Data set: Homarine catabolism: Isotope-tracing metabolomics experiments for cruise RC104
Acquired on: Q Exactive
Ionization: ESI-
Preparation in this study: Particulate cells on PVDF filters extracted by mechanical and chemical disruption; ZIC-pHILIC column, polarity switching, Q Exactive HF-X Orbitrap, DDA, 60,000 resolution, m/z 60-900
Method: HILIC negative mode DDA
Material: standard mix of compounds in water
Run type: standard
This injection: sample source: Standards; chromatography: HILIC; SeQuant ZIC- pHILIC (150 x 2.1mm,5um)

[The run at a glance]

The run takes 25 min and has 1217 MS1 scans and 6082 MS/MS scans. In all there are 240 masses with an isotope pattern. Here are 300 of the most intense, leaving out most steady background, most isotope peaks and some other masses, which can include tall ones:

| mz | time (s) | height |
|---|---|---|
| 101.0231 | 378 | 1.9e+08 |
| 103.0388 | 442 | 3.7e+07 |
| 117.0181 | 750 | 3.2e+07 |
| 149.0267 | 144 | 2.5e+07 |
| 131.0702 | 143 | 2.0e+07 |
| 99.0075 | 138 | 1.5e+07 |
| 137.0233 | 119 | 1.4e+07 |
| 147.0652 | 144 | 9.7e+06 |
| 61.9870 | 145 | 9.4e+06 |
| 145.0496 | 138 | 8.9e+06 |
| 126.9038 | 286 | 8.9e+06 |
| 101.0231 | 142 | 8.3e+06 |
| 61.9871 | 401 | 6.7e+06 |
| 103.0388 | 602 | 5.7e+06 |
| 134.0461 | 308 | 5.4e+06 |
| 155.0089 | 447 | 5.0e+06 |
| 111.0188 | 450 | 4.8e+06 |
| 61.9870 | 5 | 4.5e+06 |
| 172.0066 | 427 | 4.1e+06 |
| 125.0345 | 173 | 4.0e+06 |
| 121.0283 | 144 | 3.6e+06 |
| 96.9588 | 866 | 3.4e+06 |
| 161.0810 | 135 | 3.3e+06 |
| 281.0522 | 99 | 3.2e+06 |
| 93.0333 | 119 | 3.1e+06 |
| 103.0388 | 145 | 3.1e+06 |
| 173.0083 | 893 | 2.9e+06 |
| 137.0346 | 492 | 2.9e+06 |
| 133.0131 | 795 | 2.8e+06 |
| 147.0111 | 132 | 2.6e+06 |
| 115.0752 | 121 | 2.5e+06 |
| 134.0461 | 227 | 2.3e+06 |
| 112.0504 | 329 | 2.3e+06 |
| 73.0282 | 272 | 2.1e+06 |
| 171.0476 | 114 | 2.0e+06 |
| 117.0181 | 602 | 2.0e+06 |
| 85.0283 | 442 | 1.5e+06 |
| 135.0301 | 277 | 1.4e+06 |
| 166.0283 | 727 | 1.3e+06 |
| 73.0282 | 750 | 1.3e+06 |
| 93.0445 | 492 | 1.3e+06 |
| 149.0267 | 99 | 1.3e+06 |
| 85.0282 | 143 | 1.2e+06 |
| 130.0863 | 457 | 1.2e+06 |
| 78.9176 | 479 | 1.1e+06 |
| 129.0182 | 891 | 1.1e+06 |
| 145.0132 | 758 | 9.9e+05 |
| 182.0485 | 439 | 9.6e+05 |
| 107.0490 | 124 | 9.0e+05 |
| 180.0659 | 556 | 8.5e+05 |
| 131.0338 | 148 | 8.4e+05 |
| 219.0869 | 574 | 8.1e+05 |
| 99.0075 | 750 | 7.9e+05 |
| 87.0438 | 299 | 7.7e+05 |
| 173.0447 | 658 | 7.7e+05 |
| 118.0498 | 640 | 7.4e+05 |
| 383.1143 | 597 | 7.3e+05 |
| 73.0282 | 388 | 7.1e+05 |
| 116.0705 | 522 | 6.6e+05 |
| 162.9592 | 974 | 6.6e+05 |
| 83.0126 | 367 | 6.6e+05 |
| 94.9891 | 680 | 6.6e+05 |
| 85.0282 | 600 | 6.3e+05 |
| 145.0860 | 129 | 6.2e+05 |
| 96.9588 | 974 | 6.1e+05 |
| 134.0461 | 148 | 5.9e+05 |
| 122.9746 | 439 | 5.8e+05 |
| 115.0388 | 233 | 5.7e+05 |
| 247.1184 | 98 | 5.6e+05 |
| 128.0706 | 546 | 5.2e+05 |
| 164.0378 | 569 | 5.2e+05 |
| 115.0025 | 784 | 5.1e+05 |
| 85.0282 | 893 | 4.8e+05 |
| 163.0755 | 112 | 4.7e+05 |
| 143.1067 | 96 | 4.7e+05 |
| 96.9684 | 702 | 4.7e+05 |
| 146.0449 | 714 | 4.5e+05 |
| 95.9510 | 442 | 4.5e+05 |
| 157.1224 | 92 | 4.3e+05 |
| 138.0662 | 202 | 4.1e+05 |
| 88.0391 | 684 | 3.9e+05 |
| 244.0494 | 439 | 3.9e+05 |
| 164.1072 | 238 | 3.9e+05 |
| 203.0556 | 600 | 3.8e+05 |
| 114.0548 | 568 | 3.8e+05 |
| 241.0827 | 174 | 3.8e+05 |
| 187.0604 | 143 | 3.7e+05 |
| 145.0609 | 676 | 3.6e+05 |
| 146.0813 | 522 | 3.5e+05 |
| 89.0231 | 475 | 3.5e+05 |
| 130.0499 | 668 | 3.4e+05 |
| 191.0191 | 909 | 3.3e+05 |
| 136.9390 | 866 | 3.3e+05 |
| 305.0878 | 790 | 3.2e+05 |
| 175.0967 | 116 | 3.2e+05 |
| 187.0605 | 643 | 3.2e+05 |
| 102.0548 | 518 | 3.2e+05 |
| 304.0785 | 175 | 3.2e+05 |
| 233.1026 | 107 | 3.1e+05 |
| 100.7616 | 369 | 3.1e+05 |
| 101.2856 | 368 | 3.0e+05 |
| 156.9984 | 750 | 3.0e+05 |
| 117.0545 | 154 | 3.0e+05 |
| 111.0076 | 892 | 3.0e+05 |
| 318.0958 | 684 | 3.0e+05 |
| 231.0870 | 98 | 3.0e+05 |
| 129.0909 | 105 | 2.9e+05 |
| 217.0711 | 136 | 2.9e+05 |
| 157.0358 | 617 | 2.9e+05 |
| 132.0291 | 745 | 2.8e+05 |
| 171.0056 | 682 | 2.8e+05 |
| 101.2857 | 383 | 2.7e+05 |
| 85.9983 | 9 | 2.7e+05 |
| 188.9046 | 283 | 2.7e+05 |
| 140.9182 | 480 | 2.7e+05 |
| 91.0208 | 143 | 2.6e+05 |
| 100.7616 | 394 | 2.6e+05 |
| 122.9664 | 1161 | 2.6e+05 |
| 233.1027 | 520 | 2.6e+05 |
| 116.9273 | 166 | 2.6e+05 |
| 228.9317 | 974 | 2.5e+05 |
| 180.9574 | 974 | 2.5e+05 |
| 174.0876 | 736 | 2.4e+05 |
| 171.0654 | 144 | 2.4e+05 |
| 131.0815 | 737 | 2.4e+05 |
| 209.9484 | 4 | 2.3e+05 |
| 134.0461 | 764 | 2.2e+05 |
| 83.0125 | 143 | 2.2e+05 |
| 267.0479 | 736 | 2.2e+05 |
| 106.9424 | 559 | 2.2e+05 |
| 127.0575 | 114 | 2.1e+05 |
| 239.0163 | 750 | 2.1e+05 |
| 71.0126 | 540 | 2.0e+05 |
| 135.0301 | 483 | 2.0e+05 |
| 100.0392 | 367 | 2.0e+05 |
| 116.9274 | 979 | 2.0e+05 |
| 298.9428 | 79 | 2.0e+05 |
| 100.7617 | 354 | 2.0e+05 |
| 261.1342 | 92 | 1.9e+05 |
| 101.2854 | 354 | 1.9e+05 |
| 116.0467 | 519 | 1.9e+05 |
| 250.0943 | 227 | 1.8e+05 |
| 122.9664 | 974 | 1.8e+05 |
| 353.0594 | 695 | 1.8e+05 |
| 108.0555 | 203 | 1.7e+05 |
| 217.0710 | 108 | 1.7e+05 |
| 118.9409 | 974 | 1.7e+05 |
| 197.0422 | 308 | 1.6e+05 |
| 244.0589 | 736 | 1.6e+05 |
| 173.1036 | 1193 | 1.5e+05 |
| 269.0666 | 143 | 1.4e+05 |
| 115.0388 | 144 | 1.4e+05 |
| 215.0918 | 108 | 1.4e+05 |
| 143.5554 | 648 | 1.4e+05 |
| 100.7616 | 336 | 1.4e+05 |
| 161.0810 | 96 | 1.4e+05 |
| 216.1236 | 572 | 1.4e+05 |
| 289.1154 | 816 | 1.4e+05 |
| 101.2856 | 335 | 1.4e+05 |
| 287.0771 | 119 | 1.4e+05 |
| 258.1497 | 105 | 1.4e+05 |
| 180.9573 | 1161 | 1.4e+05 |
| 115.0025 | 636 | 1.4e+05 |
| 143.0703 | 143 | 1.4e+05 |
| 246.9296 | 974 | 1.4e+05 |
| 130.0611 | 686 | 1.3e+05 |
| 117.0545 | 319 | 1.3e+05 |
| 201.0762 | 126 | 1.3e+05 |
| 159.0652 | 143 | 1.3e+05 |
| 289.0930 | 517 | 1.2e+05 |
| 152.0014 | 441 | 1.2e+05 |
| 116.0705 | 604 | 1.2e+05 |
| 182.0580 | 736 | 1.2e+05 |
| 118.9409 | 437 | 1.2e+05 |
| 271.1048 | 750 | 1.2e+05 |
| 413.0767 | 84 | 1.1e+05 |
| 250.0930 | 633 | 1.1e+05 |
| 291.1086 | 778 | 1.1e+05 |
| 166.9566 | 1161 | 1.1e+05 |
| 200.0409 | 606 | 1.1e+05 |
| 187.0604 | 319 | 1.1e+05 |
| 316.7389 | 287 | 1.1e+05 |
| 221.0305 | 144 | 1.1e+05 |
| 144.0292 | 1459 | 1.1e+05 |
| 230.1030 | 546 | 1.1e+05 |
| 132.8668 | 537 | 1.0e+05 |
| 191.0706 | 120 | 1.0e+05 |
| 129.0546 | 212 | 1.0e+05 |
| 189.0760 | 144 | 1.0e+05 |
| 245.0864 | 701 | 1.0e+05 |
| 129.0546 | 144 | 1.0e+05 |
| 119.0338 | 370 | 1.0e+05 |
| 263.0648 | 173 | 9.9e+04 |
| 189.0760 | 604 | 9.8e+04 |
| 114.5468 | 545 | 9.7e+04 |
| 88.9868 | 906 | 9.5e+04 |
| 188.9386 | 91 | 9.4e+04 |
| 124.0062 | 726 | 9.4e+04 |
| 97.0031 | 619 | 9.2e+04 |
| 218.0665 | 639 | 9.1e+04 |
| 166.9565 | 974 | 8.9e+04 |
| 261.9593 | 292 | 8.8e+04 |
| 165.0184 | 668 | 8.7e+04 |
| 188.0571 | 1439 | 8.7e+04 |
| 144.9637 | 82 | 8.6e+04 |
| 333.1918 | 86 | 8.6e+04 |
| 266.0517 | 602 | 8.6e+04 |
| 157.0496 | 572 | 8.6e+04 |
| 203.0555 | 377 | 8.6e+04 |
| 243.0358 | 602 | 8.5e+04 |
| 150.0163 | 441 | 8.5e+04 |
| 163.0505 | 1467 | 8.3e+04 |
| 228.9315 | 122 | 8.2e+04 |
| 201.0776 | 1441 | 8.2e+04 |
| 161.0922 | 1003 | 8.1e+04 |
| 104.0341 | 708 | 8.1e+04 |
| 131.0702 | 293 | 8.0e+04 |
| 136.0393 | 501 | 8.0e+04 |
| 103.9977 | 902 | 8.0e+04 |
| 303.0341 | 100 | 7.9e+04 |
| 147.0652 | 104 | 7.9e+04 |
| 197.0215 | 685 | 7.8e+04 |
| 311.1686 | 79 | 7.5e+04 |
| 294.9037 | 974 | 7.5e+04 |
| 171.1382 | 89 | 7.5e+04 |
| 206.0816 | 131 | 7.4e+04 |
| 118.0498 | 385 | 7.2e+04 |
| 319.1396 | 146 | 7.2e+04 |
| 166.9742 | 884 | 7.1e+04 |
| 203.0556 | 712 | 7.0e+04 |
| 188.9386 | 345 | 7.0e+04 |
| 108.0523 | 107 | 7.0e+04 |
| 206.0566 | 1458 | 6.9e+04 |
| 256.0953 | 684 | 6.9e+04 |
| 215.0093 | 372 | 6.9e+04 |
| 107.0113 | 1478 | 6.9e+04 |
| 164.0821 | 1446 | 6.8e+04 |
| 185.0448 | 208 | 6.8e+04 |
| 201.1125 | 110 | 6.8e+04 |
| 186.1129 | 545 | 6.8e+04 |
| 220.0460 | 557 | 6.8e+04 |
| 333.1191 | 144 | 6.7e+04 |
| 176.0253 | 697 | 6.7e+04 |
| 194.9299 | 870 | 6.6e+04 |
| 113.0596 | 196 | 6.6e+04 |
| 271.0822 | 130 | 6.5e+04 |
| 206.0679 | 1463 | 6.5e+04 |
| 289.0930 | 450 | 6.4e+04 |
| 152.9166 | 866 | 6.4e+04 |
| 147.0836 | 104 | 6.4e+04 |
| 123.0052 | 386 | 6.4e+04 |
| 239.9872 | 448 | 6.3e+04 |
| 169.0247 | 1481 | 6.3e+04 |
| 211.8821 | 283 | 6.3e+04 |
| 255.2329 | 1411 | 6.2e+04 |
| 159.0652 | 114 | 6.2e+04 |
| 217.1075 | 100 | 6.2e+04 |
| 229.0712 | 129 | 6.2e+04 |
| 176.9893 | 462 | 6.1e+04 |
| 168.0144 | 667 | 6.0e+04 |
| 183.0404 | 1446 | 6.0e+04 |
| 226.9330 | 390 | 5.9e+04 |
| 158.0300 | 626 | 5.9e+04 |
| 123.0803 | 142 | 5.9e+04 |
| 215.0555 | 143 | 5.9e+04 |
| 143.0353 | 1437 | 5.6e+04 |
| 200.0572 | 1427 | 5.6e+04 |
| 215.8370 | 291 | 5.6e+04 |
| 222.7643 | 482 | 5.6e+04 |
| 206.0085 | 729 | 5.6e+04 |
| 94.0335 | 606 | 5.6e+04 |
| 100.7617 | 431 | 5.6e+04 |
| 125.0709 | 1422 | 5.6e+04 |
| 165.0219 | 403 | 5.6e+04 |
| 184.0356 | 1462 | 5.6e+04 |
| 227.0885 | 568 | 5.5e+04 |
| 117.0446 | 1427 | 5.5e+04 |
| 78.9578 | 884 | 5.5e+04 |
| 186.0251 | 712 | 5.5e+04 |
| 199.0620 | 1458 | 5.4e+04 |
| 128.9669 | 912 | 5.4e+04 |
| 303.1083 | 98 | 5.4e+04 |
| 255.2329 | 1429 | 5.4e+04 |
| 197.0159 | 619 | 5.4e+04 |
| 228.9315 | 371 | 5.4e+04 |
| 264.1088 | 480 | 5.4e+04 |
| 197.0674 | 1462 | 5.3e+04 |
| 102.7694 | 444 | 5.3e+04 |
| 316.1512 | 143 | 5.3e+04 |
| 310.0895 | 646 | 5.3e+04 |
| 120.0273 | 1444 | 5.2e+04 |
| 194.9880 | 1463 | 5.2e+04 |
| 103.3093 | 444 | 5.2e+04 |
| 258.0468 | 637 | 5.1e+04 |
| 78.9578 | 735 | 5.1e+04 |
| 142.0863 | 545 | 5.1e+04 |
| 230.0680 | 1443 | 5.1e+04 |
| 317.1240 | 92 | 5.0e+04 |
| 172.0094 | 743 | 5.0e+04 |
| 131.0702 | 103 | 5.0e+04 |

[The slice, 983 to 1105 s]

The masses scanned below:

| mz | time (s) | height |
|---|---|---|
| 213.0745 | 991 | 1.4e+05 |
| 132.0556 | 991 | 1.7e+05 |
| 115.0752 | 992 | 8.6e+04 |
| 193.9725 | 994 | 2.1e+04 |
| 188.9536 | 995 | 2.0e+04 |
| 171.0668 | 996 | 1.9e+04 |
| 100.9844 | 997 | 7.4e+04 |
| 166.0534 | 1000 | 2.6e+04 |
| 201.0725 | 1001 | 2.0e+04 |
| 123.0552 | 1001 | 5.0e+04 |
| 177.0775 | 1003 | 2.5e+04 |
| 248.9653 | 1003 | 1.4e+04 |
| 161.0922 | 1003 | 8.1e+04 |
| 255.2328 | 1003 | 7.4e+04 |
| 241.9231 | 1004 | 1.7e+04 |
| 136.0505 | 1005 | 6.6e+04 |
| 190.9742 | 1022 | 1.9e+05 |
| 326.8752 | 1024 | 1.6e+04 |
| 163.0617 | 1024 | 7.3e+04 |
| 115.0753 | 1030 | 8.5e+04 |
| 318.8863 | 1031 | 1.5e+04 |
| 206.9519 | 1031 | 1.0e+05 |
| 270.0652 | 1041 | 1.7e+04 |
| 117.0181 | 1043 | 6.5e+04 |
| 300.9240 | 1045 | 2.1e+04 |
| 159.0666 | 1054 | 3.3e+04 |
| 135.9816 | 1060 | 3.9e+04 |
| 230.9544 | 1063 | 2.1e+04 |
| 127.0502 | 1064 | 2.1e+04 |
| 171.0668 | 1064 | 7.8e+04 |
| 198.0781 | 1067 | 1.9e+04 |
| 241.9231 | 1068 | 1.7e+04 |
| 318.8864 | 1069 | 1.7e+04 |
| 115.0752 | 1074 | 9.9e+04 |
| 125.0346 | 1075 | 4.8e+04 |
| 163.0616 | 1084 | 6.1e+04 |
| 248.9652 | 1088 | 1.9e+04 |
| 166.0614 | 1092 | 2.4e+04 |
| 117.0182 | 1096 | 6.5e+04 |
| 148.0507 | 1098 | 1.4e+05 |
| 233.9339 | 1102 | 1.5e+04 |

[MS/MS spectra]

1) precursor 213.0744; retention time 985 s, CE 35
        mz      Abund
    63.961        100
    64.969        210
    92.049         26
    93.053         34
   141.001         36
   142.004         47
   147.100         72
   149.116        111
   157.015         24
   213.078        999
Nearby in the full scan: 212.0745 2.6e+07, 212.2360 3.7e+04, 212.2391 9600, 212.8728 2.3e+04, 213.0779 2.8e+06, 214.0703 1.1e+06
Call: No confident match or formula. The spectrum may be mixed.

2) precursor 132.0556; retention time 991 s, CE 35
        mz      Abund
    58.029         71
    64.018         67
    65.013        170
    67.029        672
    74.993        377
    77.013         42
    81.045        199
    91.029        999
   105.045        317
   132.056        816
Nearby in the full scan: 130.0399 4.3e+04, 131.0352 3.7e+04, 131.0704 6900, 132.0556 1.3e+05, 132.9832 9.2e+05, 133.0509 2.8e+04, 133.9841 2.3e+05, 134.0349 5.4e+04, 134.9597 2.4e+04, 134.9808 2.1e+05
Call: Losses from the precursor: HCN to 105.045.

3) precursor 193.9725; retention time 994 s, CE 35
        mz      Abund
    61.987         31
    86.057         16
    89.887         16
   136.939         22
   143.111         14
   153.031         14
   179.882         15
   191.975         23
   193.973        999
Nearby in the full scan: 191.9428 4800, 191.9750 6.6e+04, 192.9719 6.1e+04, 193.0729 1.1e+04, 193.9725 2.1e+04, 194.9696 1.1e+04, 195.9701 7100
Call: Reads as inorganic or metal-containing ion. Confidence 0.65.

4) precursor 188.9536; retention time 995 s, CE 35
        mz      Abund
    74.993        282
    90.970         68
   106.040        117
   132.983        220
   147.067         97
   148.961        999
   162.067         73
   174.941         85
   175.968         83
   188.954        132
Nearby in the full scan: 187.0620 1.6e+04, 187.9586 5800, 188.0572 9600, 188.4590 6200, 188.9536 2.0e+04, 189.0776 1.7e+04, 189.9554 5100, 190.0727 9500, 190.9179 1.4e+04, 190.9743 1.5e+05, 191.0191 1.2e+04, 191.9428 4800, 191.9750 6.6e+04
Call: Reads as inorganic or metal-containing ion. This scan alone may not settle the call. Confidence 0.78. The spectrum may be mixed.

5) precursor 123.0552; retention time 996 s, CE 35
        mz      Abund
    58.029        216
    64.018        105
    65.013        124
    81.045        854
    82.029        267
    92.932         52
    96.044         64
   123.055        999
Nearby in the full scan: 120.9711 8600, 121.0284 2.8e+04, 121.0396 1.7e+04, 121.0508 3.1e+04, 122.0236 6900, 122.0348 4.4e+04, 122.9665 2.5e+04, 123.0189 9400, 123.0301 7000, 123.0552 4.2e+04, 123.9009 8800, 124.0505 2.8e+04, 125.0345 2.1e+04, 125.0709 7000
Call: Losses from the precursor: C2H2O to 81.045. Ranked ion formulas (unconfirmed): C6H7N2O-, score 0.85. The first would be C6H8N2O as [M-H]-. If C6H7N2O-: fragment formulas: 96.044 C5H6NO-, 82.029 C4H4NO-, 81.045 C4H5N2-, 65.013 C3HN2-, 64.018 C4H2N-, 58.029 C2H4NO-.

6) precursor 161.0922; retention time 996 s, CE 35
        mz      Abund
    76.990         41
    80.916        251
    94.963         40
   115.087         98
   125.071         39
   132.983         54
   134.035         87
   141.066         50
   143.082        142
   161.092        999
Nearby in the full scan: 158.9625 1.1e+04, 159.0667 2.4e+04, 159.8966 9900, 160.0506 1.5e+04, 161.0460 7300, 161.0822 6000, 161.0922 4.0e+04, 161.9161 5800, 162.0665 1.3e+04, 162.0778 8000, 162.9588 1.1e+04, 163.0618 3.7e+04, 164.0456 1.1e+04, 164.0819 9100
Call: The ion is C6H13N2O3-.

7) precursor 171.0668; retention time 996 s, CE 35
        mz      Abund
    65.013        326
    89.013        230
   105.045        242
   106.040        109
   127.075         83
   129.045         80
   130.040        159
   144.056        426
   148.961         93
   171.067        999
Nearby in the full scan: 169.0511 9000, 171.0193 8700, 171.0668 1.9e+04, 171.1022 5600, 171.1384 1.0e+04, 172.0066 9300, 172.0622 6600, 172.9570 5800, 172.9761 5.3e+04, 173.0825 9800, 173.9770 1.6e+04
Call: Best ion formula, uncertain: C9H7N4-. The call may need more than this one scan. Confidence 0.68. The spectrum may be mixed.
Peak assignments: m/z 65.013 C3HN2-; m/z 105.045 C6H5N2- (C3H2N2 lost); m/z 106.040 C5H4N3- (C4H3N lost); m/z 129.045 C8H5N2- (CH2N2 lost); m/z 130.040 C7H4N3- (C2H3N lost); m/z 144.056 C8H6N3- (HCN lost); m/z 171.067 C9H7N4- precursor
Possible structures for C9H8N4 [M-H]- (probability): 13% 2-(2-phenylhydrazinyl)propanedinitrile, N#CC(C#N)NNc1ccccc1; 4% CC(CC(C#N)C#N)C(C#N)C#N (in silico); 4% 2-ethylpropane-1,1,3,3-tetracarbonitrile, CCC(C(C#N)C#N)C(C#N)C#N; 79% other

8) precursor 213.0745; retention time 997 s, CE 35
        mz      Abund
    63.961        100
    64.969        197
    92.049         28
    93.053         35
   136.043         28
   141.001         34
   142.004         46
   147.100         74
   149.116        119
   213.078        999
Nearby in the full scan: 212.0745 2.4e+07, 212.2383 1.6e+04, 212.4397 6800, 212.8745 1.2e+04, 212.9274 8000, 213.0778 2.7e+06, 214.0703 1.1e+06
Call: By mass alone: 92.049 C6H6N-. The spectrum may be mixed.

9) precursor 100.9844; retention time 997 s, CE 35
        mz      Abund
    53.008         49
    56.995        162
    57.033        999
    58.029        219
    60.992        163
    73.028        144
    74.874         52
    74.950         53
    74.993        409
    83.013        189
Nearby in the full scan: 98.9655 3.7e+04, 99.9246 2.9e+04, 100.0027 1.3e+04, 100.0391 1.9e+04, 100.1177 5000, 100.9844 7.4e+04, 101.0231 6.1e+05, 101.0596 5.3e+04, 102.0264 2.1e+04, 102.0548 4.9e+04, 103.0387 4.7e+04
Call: Unknown. The spectrum may be mixed.

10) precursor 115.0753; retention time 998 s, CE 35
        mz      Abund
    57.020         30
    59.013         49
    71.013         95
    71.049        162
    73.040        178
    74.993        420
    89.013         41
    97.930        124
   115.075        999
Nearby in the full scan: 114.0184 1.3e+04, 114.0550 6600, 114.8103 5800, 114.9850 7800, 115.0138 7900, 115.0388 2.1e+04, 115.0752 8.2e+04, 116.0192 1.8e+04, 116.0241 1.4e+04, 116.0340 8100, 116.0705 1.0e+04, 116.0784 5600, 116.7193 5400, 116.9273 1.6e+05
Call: Losses from the precursor: C4H8 to 59.013. By mass alone: 73.040 C2H5N2O-, 71.013 C3H3O2-, 59.013 C2H3O2-.

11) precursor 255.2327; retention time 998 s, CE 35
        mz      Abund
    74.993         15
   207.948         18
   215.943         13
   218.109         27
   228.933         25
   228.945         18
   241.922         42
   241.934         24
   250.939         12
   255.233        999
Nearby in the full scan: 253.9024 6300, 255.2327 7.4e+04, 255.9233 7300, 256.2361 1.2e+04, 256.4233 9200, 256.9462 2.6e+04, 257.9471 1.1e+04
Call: The ion is C16H31O2-.

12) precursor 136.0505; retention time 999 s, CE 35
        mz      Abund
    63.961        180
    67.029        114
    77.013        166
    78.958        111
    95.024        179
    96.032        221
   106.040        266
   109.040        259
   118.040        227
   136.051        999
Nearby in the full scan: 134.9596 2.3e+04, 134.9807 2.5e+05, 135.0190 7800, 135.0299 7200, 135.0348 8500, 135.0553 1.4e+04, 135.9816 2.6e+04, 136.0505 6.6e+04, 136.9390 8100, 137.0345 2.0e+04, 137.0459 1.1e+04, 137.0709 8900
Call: Best ion formula, uncertain: C6H6N3O-. This scan alone may not settle the call. Confidence 0.81.
Peak assignments: m/z 67.029 C3H3N2- (C3H3NO lost); m/z 77.013 C4HN2- (C2H5NO lost); m/z 95.024 C4H3N2O- (C2H3N lost); m/z 106.040 C5H4N3- (CH2O lost); m/z 109.040 C5H5N2O- (HCN lost); m/z 118.040 C6H4N3- (H2O lost); m/z 136.051 C6H6N3O- precursor

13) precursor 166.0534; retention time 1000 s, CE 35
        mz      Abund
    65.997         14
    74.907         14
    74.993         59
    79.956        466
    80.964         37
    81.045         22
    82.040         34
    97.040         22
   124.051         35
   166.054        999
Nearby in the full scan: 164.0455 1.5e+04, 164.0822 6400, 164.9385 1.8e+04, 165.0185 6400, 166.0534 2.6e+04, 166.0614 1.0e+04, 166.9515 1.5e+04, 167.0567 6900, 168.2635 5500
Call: Not annotated.

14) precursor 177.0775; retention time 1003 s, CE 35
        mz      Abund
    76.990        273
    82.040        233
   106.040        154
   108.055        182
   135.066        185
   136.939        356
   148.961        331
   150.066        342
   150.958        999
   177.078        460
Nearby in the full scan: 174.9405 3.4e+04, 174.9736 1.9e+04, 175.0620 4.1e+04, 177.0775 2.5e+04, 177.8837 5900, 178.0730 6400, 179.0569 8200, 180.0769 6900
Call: Losses from the precursor: HCN to 150.066, C2H2O to 135.066.

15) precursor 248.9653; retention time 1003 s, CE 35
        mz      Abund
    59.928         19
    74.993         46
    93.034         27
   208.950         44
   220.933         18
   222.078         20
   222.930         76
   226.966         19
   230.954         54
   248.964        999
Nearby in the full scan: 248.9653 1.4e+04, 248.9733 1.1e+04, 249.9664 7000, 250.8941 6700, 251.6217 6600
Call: Reads as inorganic or metal-containing ion. Confidence 0.80.

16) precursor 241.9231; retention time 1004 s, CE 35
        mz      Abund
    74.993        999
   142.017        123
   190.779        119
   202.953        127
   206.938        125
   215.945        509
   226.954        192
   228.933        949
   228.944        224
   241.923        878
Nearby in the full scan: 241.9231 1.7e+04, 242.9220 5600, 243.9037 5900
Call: Reads as inorganic or metal-containing ion. Confidence 0.80.

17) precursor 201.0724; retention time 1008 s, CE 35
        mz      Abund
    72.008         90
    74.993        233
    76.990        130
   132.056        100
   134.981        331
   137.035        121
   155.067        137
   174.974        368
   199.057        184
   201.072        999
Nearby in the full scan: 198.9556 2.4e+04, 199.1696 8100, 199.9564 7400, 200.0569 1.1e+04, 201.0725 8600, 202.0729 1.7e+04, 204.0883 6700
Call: Losses from the precursor: CH2O2 to 155.067.

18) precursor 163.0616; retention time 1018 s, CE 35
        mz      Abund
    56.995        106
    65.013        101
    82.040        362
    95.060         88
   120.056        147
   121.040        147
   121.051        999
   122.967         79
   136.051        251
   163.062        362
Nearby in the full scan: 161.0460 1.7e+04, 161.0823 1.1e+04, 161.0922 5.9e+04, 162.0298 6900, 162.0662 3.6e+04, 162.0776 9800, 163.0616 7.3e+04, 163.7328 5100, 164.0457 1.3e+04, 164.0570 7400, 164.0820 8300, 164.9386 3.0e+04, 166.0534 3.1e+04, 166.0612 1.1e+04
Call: Best ion formula, uncertain: C7H7N4O-. This ion alone may not settle the call. Confidence 0.62.
Peak assignments: m/z 65.013 C3HN2- (C4H6N2O lost); m/z 82.040 C3H4N3- (C4H3NO lost); m/z 95.060 C5H7N2- (C2N2O lost); m/z 120.056 C6H6N3- (HNCO lost); m/z 121.040 C6H5N2O- (CH2N2 lost); m/z 121.051 C5H5N4- (C2H2O lost); m/z 136.051 C6H6N3O- (HCN lost); m/z 163.062 C7H7N4O- precursor

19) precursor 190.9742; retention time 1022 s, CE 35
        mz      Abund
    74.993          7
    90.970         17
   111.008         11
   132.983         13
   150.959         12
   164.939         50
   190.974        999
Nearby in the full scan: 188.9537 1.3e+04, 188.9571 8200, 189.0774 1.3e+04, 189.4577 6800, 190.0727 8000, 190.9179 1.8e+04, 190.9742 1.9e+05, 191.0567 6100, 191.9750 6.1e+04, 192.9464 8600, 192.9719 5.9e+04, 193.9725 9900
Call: Losses from the precursor: HPO3 to 111.008. By mass alone: 111.008 C5H3O3-.

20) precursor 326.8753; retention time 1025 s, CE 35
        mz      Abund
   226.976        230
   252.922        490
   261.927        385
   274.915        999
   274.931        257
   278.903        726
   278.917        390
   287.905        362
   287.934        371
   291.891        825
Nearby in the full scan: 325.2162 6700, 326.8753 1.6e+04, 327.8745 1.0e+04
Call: Reads as inorganic or metal-containing ion. Confidence 0.80.

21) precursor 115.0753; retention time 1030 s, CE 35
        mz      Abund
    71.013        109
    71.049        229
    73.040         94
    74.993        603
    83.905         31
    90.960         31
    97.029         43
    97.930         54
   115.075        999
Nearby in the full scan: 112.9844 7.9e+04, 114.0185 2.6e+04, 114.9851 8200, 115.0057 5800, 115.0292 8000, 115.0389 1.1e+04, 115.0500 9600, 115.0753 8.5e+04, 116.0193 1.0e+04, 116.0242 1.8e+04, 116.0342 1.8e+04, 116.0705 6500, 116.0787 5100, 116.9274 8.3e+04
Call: By mass alone: 73.040 C2H5N2O-, 71.013 C3H3O2-.

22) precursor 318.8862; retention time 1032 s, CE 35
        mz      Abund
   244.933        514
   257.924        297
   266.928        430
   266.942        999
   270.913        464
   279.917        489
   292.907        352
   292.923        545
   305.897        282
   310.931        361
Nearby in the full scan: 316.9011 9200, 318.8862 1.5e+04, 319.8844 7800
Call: Reads as inorganic or metal-containing ion. Confidence 0.80.

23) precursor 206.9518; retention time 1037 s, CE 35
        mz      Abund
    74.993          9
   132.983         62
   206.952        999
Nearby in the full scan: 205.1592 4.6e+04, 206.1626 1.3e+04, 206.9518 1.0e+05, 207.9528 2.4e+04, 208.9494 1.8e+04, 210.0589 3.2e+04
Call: Reads as inorganic or metal-containing ion. This scan alone may not settle the call. Confidence 0.78.

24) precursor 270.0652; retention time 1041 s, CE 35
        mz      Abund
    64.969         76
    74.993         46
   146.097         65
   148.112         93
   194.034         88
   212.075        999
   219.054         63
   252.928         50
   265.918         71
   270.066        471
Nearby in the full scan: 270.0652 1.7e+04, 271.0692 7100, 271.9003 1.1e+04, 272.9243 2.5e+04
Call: Not annotated.

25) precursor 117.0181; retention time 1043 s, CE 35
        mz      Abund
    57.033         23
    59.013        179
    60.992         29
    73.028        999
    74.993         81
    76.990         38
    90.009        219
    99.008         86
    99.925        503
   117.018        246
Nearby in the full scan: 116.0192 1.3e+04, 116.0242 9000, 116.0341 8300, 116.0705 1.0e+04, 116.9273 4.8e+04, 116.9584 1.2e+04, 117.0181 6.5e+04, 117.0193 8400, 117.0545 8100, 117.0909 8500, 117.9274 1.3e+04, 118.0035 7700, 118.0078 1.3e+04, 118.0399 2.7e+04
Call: Ion C4H5O4-, likely [M-H]- of C4H6O4; structure open. Confidence 0.89. The spectrum may be mixed.
Peak assignments: m/z 59.013 C2H3O2- (C2H2O2 lost); m/z 73.028 C3H5O2- (CO2 lost); m/z 99.008 C4H3O3- (H2O lost); m/z 117.018 C4H5O4- precursor
Possible structures for C4H6O4 [M-H]- (probability): 12% Succinic acid, O=C(O)CCC(=O)O; 6% 2-(2-hydroxyoxiran-2-yl)acetic acid, O=C(O)CC1(O)CO1; 6% Erythronolactone, O=C1OCC(O)C1O; 4% 3-Methoxy-3-oxopropanoic acid, COC(=O)CC(=O)O; 72% other

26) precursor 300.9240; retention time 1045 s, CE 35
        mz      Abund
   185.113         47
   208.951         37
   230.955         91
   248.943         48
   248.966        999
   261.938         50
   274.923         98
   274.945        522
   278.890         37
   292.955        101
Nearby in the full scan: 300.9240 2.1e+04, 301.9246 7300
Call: Reads as inorganic or metal-containing ion. Confidence 0.80.

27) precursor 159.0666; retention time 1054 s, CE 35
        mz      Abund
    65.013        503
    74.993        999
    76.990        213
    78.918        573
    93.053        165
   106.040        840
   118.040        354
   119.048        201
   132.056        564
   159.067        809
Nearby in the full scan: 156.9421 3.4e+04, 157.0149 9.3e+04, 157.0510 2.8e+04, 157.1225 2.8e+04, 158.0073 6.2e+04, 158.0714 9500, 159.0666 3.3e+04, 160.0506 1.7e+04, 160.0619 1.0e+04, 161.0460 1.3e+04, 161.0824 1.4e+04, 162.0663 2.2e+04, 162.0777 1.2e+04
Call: Best ion formula, uncertain: C8H7N4-. The call may need more than this one scan. Confidence 0.70.
Peak assignments: m/z 65.013 C3HN2- (C5H6N2 lost); m/z 106.040 C5H4N3- (C3H3N lost); m/z 118.040 C6H4N3- (C2H3N lost); m/z 132.056 C7H6N3- (HCN lost); m/z 159.067 C8H7N4- precursor

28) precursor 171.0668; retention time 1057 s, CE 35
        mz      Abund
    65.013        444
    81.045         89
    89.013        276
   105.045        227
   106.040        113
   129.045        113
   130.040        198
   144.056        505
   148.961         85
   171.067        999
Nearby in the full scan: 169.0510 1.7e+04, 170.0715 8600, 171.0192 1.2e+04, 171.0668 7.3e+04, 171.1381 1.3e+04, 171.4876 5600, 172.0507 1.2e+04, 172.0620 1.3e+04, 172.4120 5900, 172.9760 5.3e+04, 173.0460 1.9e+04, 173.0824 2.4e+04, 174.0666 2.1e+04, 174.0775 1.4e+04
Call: Best ion formula, uncertain: C9H7N4-. The call may need more than this one scan. Confidence 0.68.
Peak assignments: m/z 65.013 C3HN2-; m/z 105.045 C6H5N2- (C3H2N2 lost); m/z 106.040 C5H4N3- (C4H3N lost); m/z 129.045 C8H5N2- (CH2N2 lost); m/z 130.040 C7H4N3- (C2H3N lost); m/z 144.056 C8H6N3- (HCN lost); m/z 171.067 C9H7N4- precursor
Possible structures for C9H8N4 [M-H]- (probability): 13% 2-(2-phenylhydrazinyl)propanedinitrile, N#CC(C#N)NNc1ccccc1; 4% CC(CC(C#N)C#N)C(C#N)C#N (in silico); 4% 2-ethylpropane-1,1,3,3-tetracarbonitrile, CCC(C(C#N)C#N)C(C#N)C#N; 79% other

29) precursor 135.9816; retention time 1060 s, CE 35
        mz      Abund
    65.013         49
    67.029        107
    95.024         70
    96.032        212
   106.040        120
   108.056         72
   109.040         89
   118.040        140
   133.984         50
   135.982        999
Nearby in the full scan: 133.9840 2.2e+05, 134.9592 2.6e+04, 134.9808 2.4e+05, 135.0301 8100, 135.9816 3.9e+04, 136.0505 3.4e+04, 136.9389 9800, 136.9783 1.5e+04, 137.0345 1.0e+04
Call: No confident match or formula.

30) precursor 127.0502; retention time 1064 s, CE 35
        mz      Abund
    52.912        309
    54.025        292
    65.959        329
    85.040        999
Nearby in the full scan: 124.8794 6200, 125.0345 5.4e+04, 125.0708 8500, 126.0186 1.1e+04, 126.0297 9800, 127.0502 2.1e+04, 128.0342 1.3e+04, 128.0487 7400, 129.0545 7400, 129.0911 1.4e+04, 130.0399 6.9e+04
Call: Best ion formula, uncertain: C5H7N2O2-. Confidence 0.51.
Peak assignments: m/z 85.040 C3H5N2O- (C2H2O lost)

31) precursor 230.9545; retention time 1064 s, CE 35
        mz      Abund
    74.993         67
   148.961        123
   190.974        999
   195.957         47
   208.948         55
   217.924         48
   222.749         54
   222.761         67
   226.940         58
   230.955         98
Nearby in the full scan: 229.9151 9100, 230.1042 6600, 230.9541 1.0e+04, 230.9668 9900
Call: Reads as inorganic or metal-containing ion. Confidence 0.80.

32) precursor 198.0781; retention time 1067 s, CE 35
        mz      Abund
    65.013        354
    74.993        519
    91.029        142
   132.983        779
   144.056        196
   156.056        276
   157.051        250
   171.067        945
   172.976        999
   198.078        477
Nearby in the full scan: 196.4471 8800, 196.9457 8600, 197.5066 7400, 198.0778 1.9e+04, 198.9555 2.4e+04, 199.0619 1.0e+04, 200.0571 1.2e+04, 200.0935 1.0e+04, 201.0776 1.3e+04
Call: Losses from the precursor: HCN to 171.067.

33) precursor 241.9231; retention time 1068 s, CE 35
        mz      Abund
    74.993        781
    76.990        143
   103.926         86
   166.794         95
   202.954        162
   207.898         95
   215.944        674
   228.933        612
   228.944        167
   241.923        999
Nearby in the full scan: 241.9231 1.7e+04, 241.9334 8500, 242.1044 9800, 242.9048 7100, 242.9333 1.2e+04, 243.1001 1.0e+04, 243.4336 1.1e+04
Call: Reads as inorganic or metal-containing ion. Confidence 0.80. The spectrum may be mixed.

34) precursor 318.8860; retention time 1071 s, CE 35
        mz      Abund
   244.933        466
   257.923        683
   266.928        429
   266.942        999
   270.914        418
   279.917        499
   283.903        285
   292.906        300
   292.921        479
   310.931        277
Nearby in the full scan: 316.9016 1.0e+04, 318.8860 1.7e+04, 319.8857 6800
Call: Reads as inorganic or metal-containing ion. Confidence 0.80.

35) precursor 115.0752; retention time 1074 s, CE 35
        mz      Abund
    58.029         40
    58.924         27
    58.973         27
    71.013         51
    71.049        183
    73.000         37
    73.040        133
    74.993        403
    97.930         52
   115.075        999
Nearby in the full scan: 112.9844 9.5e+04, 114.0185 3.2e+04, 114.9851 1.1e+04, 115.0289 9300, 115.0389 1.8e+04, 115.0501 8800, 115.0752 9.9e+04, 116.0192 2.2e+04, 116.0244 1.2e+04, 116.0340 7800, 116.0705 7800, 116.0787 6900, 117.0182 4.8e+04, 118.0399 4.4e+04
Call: By mass alone: 73.040 C2H5N2O-, 71.013 C3H3O2-, 58.029 C2H4NO-.

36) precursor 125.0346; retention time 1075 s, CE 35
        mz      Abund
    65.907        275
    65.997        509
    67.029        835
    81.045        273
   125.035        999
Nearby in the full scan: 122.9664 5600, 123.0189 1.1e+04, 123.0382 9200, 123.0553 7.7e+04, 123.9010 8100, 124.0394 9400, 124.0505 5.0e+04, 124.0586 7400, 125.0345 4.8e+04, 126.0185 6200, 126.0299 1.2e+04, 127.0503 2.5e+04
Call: Best ion formula, uncertain: C5H5N2O2-. Confidence 0.52.
Peak assignments: m/z 65.997 C3NO- (C2H5NO lost); m/z 67.029 C3H3N2- (C2H2O2 lost); m/z 81.045 C4H5N2- (CO2 lost); m/z 125.035 C5H5N2O2- precursor

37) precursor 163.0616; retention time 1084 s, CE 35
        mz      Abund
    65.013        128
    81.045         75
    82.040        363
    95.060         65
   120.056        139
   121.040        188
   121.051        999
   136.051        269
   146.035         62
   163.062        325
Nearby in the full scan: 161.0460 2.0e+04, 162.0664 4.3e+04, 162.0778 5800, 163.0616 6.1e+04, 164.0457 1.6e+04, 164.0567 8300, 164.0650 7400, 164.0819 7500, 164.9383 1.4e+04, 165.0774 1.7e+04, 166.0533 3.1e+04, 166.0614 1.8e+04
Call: Best ion formula, uncertain: C7H7N4O-. This ion alone may not settle the call. Confidence 0.74.
Peak assignments: m/z 65.013 C3HN2- (C4H6N2O lost); m/z 81.045 C4H5N2- (C3H2N2O lost); m/z 82.040 C3H4N3- (C4H3NO lost); m/z 95.060 C5H7N2- (C2N2O lost); m/z 120.056 C6H6N3- (HNCO lost); m/z 121.040 C6H5N2O- (CH2N2 lost); m/z 121.051 C5H5N4- (C2H2O lost); m/z 136.051 C6H6N3O- (HCN lost); m/z 146.035 C7H4N3O- (NH3 lost); m/z 163.062 C7H7N4O- precursor

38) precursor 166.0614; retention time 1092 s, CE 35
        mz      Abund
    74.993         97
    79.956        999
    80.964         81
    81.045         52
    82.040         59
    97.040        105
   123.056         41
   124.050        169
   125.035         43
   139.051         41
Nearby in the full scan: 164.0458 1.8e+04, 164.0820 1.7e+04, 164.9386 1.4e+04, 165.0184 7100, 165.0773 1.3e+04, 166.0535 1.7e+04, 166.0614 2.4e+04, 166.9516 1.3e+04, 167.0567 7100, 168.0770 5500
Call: Losses from the precursor: C2H2O to 124.050. By mass alone: 97.040 C4H5N2O-.

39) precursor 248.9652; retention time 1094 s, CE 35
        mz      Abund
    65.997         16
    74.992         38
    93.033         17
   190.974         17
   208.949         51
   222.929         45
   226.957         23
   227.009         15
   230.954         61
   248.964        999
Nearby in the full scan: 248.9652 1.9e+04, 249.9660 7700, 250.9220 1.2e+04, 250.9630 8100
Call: Reads as inorganic or metal-containing ion. Confidence 0.80.

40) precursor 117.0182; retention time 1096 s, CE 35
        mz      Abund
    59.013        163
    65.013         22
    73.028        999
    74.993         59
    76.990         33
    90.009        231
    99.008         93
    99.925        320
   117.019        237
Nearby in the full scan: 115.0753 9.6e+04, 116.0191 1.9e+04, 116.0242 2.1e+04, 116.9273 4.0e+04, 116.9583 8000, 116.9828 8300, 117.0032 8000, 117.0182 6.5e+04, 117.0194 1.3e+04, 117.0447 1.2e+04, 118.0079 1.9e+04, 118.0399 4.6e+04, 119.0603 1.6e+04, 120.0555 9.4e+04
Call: Ion C4H5O4-, likely [M-H]- of C4H6O4; structure open. Confidence 0.89. The spectrum may be mixed.
Peak assignments: m/z 59.013 C2H3O2- (C2H2O2 lost); m/z 73.028 C3H5O2- (CO2 lost); m/z 99.008 C4H3O3- (H2O lost); m/z 117.019 C4H5O4- precursor
Possible structures for C4H6O4 [M-H]- (probability): 12% Succinic acid, O=C(O)CCC(=O)O; 6% 2-(2-hydroxyoxiran-2-yl)acetic acid, O=C(O)CC1(O)CO1; 6% Erythronolactone, O=C1OCC(O)C1O; 4% 3-Methoxy-3-oxopropanoic acid, COC(=O)CC(=O)O; 72% other

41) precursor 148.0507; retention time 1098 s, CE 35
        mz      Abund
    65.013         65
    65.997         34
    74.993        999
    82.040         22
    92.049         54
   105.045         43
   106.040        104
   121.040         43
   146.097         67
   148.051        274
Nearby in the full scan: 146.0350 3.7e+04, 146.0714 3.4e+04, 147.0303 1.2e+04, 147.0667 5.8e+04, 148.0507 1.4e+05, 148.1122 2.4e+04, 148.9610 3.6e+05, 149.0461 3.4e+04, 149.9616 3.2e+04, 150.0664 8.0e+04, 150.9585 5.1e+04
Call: Losses from the precursor: C2H2O to 106.040.

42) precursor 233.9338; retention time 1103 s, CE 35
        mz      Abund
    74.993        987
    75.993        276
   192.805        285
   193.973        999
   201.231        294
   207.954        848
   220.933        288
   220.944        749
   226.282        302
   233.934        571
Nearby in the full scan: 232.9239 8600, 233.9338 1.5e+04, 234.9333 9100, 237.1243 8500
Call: Reads as inorganic or metal-containing ion. Confidence 0.65.

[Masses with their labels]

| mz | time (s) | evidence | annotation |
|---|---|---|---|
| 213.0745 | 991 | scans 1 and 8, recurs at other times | no label (perhaps background, or a peak's tail) |
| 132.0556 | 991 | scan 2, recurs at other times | no label (perhaps background, or a peak's tail) |
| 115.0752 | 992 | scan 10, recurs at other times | no label (perhaps background, or a peak's tail) |
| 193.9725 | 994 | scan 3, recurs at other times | probably an inorganic or metal-containing ion (perhaps background, or a peak's tail) |
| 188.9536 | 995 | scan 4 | probably an inorganic or metal-containing ion |
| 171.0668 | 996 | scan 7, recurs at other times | tentatively C9H7N4- (the spectrum may be mixed) (perhaps background, or a peak's tail) |
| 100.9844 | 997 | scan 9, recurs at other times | no label (perhaps background, or a peak's tail) |
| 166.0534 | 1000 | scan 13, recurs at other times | no label (perhaps background, or a peak's tail) |
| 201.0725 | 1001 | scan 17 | no label |
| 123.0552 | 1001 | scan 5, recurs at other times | no label (perhaps background, or a peak's tail) |
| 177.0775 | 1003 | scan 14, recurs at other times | no label (perhaps background, or a peak's tail) |
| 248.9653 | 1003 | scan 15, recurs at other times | probably an inorganic or metal-containing ion (perhaps background, or a peak's tail) |
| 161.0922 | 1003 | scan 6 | probably C6H13N2O3- |
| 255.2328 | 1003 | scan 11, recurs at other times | probably C16H31O2- (perhaps background, or a peak's tail) |
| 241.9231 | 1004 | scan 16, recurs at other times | probably an inorganic or metal-containing ion (perhaps background, or a peak's tail) |
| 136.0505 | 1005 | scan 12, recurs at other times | tentatively C6H6N3O- (perhaps background, or a peak's tail) |
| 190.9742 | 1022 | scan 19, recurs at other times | no label (perhaps background, or a peak's tail) |
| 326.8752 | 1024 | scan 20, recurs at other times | probably an inorganic or metal-containing ion (perhaps background, or a peak's tail) |
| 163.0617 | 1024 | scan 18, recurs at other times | tentatively C7H7N4O- (perhaps background, or a peak's tail) |
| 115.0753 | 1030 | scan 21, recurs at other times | no label (perhaps background, or a peak's tail) |
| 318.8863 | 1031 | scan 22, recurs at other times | probably an inorganic or metal-containing ion (perhaps background, or a peak's tail) |
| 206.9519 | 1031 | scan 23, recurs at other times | probably an inorganic or metal-containing ion (perhaps background, or a peak's tail) |
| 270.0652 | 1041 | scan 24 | no label |
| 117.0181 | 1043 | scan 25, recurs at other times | probably C4H6O4 [M-H]- (the spectrum may be mixed) (perhaps background, or a peak's tail) |
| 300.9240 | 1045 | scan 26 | probably an inorganic or metal-containing ion |
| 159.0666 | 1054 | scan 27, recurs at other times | tentatively C8H7N4- (perhaps background, or a peak's tail) |
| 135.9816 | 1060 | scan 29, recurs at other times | no label (perhaps background, or a peak's tail) |
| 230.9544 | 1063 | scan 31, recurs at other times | probably an inorganic or metal-containing ion (perhaps background, or a peak's tail) |
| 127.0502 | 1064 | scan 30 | tentatively C5H7N2O2- |
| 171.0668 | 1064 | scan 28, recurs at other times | tentatively C9H7N4- (perhaps background, or a peak's tail) |
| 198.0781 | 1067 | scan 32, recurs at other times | no label (perhaps background, or a peak's tail) |
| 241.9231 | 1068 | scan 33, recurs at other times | probably an inorganic or metal-containing ion (perhaps background, or a peak's tail) |
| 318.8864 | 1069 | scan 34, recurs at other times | probably an inorganic or metal-containing ion (perhaps background, or a peak's tail) |
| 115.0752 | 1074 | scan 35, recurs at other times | no label (perhaps background, or a peak's tail) |
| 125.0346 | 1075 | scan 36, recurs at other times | tentatively C5H5N2O2- (perhaps background, or a peak's tail) |
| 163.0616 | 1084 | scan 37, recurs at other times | tentatively C7H7N4O- (perhaps background, or a peak's tail) |
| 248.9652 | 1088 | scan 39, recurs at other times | probably an inorganic or metal-containing ion (perhaps background, or a peak's tail) |
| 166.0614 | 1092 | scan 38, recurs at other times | no label (perhaps background, or a peak's tail) |
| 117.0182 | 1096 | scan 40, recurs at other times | probably C4H6O4 [M-H]- (the spectrum may be mixed) (perhaps background, or a peak's tail) |
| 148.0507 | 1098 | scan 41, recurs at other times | no label (perhaps background, or a peak's tail) |
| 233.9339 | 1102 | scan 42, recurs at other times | probably an inorganic or metal-containing ion (perhaps background, or a peak's tail) |